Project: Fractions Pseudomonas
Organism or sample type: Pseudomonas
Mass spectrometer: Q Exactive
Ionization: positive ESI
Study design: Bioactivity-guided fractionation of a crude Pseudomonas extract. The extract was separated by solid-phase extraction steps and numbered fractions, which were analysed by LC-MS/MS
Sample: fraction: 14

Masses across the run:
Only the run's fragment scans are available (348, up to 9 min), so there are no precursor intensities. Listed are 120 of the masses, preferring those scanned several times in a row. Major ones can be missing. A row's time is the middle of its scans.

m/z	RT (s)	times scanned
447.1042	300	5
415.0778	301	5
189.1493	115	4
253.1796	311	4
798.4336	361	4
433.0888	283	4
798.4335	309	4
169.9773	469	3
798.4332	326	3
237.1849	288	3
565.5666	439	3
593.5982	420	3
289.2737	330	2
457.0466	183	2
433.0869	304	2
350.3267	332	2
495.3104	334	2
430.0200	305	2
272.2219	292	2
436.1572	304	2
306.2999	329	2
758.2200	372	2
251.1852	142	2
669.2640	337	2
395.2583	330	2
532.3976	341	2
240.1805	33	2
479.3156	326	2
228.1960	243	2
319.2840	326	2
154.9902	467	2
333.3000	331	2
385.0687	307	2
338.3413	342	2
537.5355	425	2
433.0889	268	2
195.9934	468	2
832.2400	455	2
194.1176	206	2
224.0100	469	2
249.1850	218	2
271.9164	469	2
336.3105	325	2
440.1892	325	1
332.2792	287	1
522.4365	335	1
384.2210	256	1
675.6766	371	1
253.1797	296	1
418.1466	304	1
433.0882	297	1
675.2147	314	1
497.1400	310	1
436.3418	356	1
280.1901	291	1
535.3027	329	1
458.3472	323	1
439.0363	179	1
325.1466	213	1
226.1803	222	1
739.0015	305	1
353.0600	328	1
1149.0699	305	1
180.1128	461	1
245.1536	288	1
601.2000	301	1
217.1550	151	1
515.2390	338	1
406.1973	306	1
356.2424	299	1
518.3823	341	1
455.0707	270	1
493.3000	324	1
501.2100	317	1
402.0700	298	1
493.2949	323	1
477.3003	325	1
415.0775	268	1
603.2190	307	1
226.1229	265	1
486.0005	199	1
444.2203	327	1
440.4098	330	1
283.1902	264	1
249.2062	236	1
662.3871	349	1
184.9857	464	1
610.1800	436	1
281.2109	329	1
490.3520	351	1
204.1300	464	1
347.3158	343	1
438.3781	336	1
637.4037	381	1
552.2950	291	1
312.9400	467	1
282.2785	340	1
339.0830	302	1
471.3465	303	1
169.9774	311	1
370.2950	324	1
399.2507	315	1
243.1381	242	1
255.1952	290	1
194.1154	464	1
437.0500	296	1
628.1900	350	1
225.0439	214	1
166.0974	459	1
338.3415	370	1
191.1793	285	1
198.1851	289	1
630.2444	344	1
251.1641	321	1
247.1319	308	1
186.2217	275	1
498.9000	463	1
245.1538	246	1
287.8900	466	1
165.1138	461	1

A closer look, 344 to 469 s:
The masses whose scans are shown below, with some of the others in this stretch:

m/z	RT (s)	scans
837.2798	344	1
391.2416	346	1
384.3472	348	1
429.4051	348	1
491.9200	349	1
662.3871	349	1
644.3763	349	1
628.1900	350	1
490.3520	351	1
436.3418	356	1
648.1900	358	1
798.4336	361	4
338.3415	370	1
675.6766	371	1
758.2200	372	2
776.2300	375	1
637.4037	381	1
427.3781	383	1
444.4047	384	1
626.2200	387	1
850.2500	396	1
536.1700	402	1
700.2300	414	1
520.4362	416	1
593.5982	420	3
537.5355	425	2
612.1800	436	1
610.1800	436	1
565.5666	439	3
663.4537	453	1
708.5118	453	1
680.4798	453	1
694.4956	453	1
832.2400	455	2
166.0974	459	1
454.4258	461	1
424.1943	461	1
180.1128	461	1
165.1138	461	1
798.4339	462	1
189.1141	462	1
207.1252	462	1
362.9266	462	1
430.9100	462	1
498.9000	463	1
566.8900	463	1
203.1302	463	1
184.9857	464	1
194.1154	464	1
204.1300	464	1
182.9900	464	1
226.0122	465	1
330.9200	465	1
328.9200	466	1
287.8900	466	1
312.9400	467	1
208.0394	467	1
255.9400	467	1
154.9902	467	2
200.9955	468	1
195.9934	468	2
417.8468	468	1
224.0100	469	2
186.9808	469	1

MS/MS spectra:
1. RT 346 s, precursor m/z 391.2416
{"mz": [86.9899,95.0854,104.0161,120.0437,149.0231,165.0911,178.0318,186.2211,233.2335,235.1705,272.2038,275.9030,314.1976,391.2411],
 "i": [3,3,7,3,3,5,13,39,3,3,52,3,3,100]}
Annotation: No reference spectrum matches. Formula candidates: C22H35N2O2S+ 0.34. By mass alone: 95.0854 C7H11+.

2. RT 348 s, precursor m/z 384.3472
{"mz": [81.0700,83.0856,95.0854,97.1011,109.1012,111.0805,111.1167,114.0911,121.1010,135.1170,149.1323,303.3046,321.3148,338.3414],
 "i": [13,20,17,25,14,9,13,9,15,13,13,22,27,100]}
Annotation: C23H46NO3+; most likely C23H45NO3 as [M+H]+. No structure assigned.
Peaks: 81.0700 = C6H9+; 83.0856 = C6H11+; 95.0854 = C7H11+; 97.1011 = C7H13+; 109.1012 = C8H13+; 111.0805 = C7H11O+; 111.1167 = C8H15+; 114.0911 = C6H12NO+; 121.1010 = C9H13+; 135.1170 = C10H15+; 149.1323 = C11H17+; 303.3046 = C22H39+; 321.3148 = C22H41O+ (loss of CH5NO2); 338.3414 = C22H44NO+ (loss of CH2O2)
Chance of each structure for C23H45NO3 [M+H]+: 23-amino-23-oxotricosanoic acid, NC(=O)CCCCCCCCCCCCCCCCCCCCCC(=O)O: 0.14; other: 0.86

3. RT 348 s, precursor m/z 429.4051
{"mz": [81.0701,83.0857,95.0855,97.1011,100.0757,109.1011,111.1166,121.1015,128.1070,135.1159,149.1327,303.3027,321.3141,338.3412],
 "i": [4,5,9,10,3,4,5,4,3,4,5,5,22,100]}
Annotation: Composition C25H53N2O3+; not identified further.
Peaks: 83.0857 = C6H11+; 95.0855 = C7H11+; 97.1011 = C7H13+; 111.1166 = C8H15+; 149.1327 = C11H17+; 321.3141 = C22H41O+; 338.3412 = C22H44NO+ (loss of C3H9NO2)

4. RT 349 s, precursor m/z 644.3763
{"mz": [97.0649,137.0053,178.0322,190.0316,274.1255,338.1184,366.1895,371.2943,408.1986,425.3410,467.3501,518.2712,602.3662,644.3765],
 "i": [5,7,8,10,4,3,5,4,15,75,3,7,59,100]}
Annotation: Ion formula probably C40H54NO4S+. This ion alone may not settle the call.
Peaks: 97.0649 = C6H9O+; 137.0053 = C7H5OS+; 178.0322 = C9H8NOS+; 190.0316 = C10H8NOS+; 274.1255 = C16H20NOS+; 338.1184 = C23H16NO2+; 366.1895 = C23H28NOS+; 371.2943 = C25H39O2+; 408.1986 = C25H30NO2S+; 425.3410 = C29H45O2+; 467.3501 = C31H47O3+; 518.2712 = C32H40NO3S+; 602.3662 = C38H52NO3S+ (loss of C2H2O); 644.3765 = C40H54NO4S+ precursor

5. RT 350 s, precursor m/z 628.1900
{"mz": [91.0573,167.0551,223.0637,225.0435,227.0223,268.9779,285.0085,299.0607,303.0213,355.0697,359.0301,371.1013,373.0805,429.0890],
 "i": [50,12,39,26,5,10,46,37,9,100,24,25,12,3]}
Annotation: Reads as siloxane background ion.

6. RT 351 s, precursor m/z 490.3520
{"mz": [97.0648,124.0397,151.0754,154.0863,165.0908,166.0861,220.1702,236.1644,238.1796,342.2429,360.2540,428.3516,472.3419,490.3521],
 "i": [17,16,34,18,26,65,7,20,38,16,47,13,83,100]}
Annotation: Ion formula probably C29H48NO5+.
Peaks: 97.0648 = C6H9O+; 124.0397 = C6H6NO2+; 151.0754 = C9H11O2+; 154.0863 = C8H12NO2+; 165.0908 = C10H13O2+; 166.0861 = C9H12NO2+; 220.1702 = C14H22NO+; 236.1644 = C14H22NO2+; 238.1796 = C14H24NO2+; 342.2429 = C22H32NO2+; 360.2540 = C22H34NO3+; 428.3516 = C28H46NO2+ (loss of CH2O3); 472.3419 = C29H46NO4+ (loss of H2O); 490.3521 = C29H48NO5+ precursor

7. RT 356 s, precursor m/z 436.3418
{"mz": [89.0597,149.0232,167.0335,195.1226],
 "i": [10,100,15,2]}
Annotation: C26H46NO4+; most likely C26H42O4 as [M+NH4]+. No structure assigned. Likely class: Benzene and substituted derivatives.
Peaks: 149.0232 = C8H5O3+; 167.0335 = C8H7O4+
Chance of each structure for C26H42O4 [M+NH4]+: Dinonyl phthalate, CCCCCCCCCOC(=O)c1ccccc1C(=O)OCCCCCCCCC: 0.10; dinonan-2-yl benzene-1,3-dicarboxylate, CCCCCCCC(C)OC(=O)c1cccc(C(=O)OC(C)CCCCCCC)c1: 0.03; Di(2,6-dimethyl-4-heptyl) phthalate, CC(C)CC(CC(C)C)OC(=O)c1ccccc1C(=O)OC(CC(C)C)CC(C)C: 0.03; other: 0.84

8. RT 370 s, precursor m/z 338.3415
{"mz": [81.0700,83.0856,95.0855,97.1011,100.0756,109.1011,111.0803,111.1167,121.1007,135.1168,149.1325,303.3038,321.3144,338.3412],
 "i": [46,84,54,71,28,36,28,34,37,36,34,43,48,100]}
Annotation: Composition C22H44NO+; not identified further. Likely class: Fatty Acyls. Possibly formed in the source.
Peaks: 81.0700 = C6H9+; 83.0856 = C6H11+; 95.0855 = C7H11+; 97.1011 = C7H13+; 100.0756 = C5H10NO+; 109.1011 = C8H13+; 111.0803 = C7H11O+; 111.1167 = C8H15+; 121.1007 = C9H13+; 135.1168 = C10H15+; 149.1325 = C11H17+; 303.3038 = C22H39+ (loss of H2O + NH3); 321.3144 = C22H41O+ (loss of NH3); 338.3412 = C22H44NO+ precursor

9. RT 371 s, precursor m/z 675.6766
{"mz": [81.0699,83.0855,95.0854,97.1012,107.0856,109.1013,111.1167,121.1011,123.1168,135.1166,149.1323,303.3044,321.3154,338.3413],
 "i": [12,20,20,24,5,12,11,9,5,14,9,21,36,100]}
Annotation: Composition C44H87N2O2+; not identified further. Likely class: Fatty Acyls.
Peaks: 81.0699 = C6H9+; 83.0855 = C6H11+; 95.0854 = C7H11+; 97.1012 = C7H13+; 107.0856 = C8H11+; 109.1013 = C8H13+; 111.1167 = C8H15+; 121.1011 = C9H13+; 123.1168 = C9H15+; 135.1166 = C10H15+; 149.1323 = C11H17+; 303.3044 = C22H39+; 321.3154 = C22H41O+; 338.3413 = C22H44NO+

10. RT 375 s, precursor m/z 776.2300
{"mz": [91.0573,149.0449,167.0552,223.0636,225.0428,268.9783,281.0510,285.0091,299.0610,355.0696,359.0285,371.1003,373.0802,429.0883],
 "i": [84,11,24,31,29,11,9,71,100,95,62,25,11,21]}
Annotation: Reads as siloxane background ion.

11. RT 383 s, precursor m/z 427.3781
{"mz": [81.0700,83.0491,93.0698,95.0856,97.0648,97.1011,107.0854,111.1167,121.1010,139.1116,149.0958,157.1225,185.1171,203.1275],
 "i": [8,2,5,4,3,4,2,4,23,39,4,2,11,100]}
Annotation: C26H51O4+; most likely C26H50O4 as [M+H]+. No structure assigned. Likely class: Fatty Acyls.
Peaks: 81.0700 = C6H9+; 93.0698 = C7H9+; 97.1011 = C7H13+; 121.1010 = C9H13+; 139.1116 = C9H15O+; 185.1171 = C10H17O3+; 203.1275 = C10H19O4+
Chance of each structure for C26H50O4 [M+H]+: bis (2ethylhexyl) sebacate, CCCCC(CC)COC(=O)CCCCCCCCC(=O)OCC(CC)CCCC: 0.23; Dioctyl sebacate, CCCCCCCCOC(=O)CCCCCCCCC(=O)OCCCCCCCC: 0.09; 10-O-(2-ethylhexyl) 1-O-octyl decanedioate, CCCCCCCCOC(=O)CCCCCCCCC(=O)OCC(CC)CCCC: 0.05; bis(6-methylheptyl) decanedioate, CC(C)CCCCCOC(=O)CCCCCCCCC(=O)OCCCCCC(C)C: 0.04; other: 0.59

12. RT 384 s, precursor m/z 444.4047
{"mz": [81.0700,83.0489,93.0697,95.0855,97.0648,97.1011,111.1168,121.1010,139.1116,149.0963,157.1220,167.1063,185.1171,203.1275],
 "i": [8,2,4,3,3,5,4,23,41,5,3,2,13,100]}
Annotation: Elutes with scan 11, and the two masses fit one molecule, C26H50O4, as [M+H]+ there and [M+NH4]+ here. So this ion is probably C26H54NO4+.
Peaks: 81.0700 = C6H9+; 93.0697 = C7H9+; 97.1011 = C7H13+; 121.1010 = C9H13+; 139.1116 = C9H15O+; 149.0963 = C10H13O+; 185.1171 = C10H17O3+; 203.1275 = C10H19O4+

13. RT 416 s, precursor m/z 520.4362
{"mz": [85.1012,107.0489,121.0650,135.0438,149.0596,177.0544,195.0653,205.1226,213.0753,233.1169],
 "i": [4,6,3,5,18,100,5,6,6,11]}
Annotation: C32H58NO4+; most likely C32H54O4 as [M+NH4]+. No structure assigned.
Peaks: 85.1012 = C6H13+; 107.0489 = C7H7O+; 135.0438 = C8H7O2+; 149.0596 = C9H9O2+; 177.0544 = C10H9O3+; 195.0653 = C10H11O4+; 205.1226 = C13H17O2+; 233.1169 = C14H17O3+

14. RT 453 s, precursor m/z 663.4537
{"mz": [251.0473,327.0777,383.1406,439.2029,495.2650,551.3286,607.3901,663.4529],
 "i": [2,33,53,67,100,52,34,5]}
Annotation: Likely Tris(2,4-di-tert-butylphenyl)phosphate, CC(C)(C)c1ccc(OP(=O)(Oc2ccc(C(C)(C)C)cc2C(C)(C)C)Oc2ccc(C(C)(C)C)cc2C(C)(C)C)c(C(C)(C)C)c1 (C42H63O4P, [M+H]+). Likely class: Organic phosphoric acids and derivatives.
Peaks: 327.0777 = C18H16O4P+; 383.1406 = C22H24O4P+; 439.2029 = C26H32O4P+; 495.2650 = C30H40O4P+; 551.3286 = C34H48O4P+; 607.3901 = C38H56O4P+ (loss of C4H8); 663.4529 = C42H64O4P+ precursor
Chance of each structure for C42H63O4P [M+H]+: Tris(2,4-di-tert-butylphenyl)phosphate, CC(C)(C)c1ccc(OP(=O)(Oc2ccc(C(C)(C)C)cc2C(C)(C)C)Oc2ccc(C(C)(C)C)cc2C(C)(C)C)c(C(C)(C)C)c1: 0.76; tris(3,5-ditert-butylphenyl) phosphate, CC(C)(C)c1cc(OP(=O)(Oc2cc(C(C)(C)C)cc(C(C)(C)C)c2)Oc2cc(C(C)(C)C)cc(C(C)(C)C)c2)cc(C(C)(C)C)c1: 0.04; other: 0.20

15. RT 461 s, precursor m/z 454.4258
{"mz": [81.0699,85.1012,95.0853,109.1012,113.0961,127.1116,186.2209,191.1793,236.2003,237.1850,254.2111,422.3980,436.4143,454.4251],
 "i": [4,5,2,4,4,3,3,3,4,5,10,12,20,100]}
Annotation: C28H56NO3+; most likely C28H55NO3 as [M+H]+. No structure assigned.
Peaks: 81.0699 = C6H9+; 85.1012 = C6H13+; 95.0853 = C7H11+; 109.1012 = C8H13+; 113.0961 = C7H13O+; 127.1116 = C8H15O+; 186.2209 = C12H28N+; 191.1793 = C14H23+; 236.2003 = C15H26NO+; 237.1850 = C15H25O2+; 254.2111 = C15H28NO2+; 422.3980 = C27H52NO2+ (loss of CH4O); 436.4143 = C28H54NO2+ (loss of H2O); 454.4251 = C28H56NO3+ precursor

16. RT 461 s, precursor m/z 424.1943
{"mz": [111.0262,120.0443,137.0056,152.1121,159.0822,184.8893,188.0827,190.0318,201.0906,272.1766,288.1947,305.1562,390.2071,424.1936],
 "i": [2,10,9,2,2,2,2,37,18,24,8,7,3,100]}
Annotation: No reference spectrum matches. Formula candidates: C25H30NO3S+ 0.88. Assuming C25H30NO3S+: fragments: 390.2071 C25H28NO3+, 305.1562 C18H25O2S+, 288.1947 C18H26NO2+, 201.0906 C13H13O2+, 190.0318 C10H8NOS+, 137.0056 C7H5OS+, 120.0443 C7H6NO+, 111.0262 C6H7S+.

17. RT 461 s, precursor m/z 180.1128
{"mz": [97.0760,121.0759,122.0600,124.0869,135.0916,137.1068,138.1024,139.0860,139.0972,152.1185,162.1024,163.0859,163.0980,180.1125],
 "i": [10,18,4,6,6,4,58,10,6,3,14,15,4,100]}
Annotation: C9H14N3O+; most likely C9H13N3O as [M+H]+. No structure assigned.
Peaks: 97.0760 = C5H9N2+ (loss of C4H5NO); 121.0759 = C7H9N2+ (loss of C2H5NO); 122.0600 = C7H8NO+ (loss of C2H6N2); 124.0869 = C6H10N3+ (loss of C3H4O); 135.0916 = C8H11N2+ (loss of CH3NO); 137.1068 = C8H13N2+ (loss of HNCO); 138.1024 = C7H12N3+ (loss of C2H2O); 139.0860 = C7H11N2O+ (loss of C2H3N); 152.1185 = C8H14N3+ (loss of CO); 162.1024 = C9H12N3+ (loss of H2O); 163.0859 = C9H11N2O+ (loss of NH3); 180.1125 = C9H14N3O+ precursor

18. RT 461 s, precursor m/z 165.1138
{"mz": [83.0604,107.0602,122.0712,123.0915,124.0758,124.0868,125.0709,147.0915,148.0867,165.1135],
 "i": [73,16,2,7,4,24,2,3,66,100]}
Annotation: Composition C8H13N4+; not identified further.
Peaks: 83.0604 = C4H7N2+ (loss of C4H6N2); 107.0602 = C6H7N2+ (loss of C2H6N2); 123.0915 = C7H11N2+ (loss of CH2N2); 124.0868 = C6H10N3+ (loss of C2H3N); 148.0867 = C8H10N3+ (loss of NH3); 165.1135 = C8H13N4+ precursor

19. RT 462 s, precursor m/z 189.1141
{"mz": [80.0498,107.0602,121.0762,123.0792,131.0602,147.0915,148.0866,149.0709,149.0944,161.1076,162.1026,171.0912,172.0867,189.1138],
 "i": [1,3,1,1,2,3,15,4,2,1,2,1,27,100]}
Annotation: Composition C10H13N4+; not identified further.
Peaks: 107.0602 = C6H7N2+ (loss of C4H6N2); 131.0602 = C8H7N2+ (loss of C2H6N2); 147.0915 = C9H11N2+ (loss of CH2N2); 148.0866 = C8H10N3+ (loss of C2H3N); 162.1026 = C9H12N3+ (loss of HCN); 172.0867 = C10H10N3+ (loss of NH3); 189.1138 = C10H13N4+ precursor

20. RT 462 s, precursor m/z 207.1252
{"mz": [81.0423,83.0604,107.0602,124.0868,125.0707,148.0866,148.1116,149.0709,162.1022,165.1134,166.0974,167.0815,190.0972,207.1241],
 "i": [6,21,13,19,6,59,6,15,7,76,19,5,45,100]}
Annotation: Composition C10H15N4O+; not identified further.
Peaks: 83.0604 = C4H7N2+; 107.0602 = C6H7N2+; 124.0868 = C6H10N3+ (loss of C4H5NO); 125.0707 = C6H9N2O+ (loss of C4H6N2); 148.0866 = C8H10N3+ (loss of C2H5NO); 149.0709 = C8H9N2O+ (loss of C2H6N2); 162.1022 = C9H12N3+ (loss of CH3NO); 165.1134 = C8H13N4+ (loss of C2H2O); 166.0974 = C8H12N3O+ (loss of C2H3N); 190.0972 = C10H12N3O+ (loss of NH3); 207.1241 = C10H15N4O+ precursor

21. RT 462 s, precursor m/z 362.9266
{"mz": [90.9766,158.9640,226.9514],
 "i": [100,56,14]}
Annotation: Reads as salt cluster ion.

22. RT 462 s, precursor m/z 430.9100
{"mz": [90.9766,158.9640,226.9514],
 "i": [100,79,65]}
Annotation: Reads as salt cluster ion.

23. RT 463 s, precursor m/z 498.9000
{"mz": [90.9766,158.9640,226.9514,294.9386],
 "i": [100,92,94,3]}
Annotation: Reads as salt cluster ion.

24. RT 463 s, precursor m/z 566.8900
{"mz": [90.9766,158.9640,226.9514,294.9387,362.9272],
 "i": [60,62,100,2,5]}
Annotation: Reads as salt cluster ion.

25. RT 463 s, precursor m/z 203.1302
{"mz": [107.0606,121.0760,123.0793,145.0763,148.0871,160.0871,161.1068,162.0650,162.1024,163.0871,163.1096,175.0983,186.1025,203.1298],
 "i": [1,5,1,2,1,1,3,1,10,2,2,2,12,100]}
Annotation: Ion formula probably C11H15N4+.
Peaks: 107.0606 = C6H7N2+ (loss of C5H8N2); 121.0760 = C7H9N2+ (loss of C4H6N2); 145.0763 = C9H9N2+ (loss of C2H6N2); 148.0871 = C8H10N3+ (loss of C3H5N); 160.0871 = C9H10N3+ (loss of C2H5N); 161.1068 = C10H13N2+ (loss of CH2N2); 162.1024 = C9H12N3+ (loss of C2H3N); 163.1096 = C9H13N3+•; 175.0983 = C9H11N4+ (loss of C2H4); 186.1025 = C11H12N3+ (loss of NH3); 203.1298 = C11H15N4+ precursor

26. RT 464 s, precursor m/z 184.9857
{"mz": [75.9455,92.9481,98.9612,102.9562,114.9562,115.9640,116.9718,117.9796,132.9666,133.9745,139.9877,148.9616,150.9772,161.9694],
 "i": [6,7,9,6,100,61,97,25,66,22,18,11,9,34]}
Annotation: Reads as inorganic or metal-containing ion.

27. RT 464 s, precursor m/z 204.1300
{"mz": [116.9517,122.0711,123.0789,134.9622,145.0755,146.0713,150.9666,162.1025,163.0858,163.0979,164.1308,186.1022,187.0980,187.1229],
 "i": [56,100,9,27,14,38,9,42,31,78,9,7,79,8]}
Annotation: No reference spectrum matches. Formula: undetermined.

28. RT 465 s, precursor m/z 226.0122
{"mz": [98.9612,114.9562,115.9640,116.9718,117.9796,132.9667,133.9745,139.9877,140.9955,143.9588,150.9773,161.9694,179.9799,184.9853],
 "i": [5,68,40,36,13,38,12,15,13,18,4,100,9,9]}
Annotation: Reads as inorganic or metal-containing ion.

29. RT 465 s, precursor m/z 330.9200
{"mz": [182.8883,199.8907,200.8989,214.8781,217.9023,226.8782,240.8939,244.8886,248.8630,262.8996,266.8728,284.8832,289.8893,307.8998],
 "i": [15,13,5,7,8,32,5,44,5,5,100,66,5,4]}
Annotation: Reads as inorganic or metal-containing ion.

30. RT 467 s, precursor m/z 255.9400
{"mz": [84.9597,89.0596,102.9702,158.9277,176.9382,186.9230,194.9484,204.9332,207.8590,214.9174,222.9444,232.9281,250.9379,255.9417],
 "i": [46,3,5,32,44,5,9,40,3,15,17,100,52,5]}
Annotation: Reads as inorganic or metal-containing ion.

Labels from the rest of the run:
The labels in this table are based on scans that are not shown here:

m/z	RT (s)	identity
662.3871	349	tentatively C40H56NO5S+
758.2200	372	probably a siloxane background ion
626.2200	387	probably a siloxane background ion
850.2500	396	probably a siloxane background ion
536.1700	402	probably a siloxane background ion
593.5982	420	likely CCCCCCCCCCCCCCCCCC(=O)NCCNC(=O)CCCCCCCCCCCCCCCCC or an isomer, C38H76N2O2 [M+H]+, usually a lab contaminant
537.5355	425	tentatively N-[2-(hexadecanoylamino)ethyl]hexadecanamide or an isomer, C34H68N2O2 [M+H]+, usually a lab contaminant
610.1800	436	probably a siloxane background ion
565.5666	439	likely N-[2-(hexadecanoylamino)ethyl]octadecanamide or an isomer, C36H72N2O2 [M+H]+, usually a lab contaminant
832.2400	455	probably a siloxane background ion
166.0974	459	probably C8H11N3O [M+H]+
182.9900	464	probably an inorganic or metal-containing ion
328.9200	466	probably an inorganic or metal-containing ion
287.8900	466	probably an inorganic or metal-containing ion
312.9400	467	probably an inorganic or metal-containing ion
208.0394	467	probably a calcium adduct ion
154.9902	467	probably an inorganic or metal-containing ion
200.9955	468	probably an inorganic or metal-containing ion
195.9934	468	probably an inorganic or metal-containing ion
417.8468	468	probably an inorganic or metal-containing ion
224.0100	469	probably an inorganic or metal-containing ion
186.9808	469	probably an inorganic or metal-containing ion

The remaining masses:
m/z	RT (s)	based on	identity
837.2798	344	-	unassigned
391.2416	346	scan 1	unassigned
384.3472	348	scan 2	probably C23H45NO3 [M+H]+
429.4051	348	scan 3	C25H53N2O3+
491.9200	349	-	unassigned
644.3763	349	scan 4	tentatively C40H54NO4S+
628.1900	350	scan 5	probably a siloxane background ion
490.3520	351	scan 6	tentatively C29H48NO5+
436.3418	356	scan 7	probably C26H42O4 [M+NH4]+
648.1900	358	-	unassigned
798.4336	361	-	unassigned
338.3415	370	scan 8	C22H44NO+
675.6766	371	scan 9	C44H87N2O2+
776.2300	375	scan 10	probably a siloxane background ion
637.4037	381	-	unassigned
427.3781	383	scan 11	probably C26H50O4 [M+H]+
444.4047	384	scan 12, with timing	probably [M+NH4]+ of the molecule that gives 427.3781 (C26H50O4)
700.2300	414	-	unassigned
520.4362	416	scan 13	probably C32H54O4 [M+NH4]+
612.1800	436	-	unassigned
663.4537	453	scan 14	likely Tris(2,4-di-tert-butylphenyl)phosphate, C42H63O4P [M+H]+, usually a lab contaminant
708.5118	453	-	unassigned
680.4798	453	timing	probably [M+NH4]+ of the molecule that gives 663.4537 (likely Tris(2,4-di-tert-butylphenyl)phosphate), usually a lab contaminant
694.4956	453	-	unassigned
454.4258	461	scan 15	probably C28H55NO3 [M+H]+
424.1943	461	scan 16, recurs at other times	unassigned (perhaps background, or a peak's tail)
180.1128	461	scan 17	probably C9H13N3O [M+H]+
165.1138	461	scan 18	C8H13N4+
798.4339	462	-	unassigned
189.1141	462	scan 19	C10H13N4+
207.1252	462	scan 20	C10H15N4O+
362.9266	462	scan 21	probably a salt cluster ion
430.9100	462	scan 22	probably a salt cluster ion
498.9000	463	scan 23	probably a salt cluster ion
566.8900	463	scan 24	probably a salt cluster ion
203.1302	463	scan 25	tentatively C11H15N4+
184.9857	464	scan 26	probably an inorganic or metal-containing ion
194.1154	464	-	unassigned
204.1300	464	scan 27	unassigned
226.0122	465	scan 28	probably an inorganic or metal-containing ion
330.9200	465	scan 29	probably an inorganic or metal-containing ion
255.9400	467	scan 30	probably an inorganic or metal-containing ion

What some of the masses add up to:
- At 383 s, 2 masses probably come from one molecule, C26H50O4: 427.3781 [M+H]+ and 444.4047 [M+NH4]+.
- At 453 s, 2 masses probably come from one molecule, likely Tris(2,4-di-tert-butylphenyl)phosphate (C42H63O4P), usually a lab contaminant: 663.4537 [M+H]+ and 680.4798 [M+NH4]+.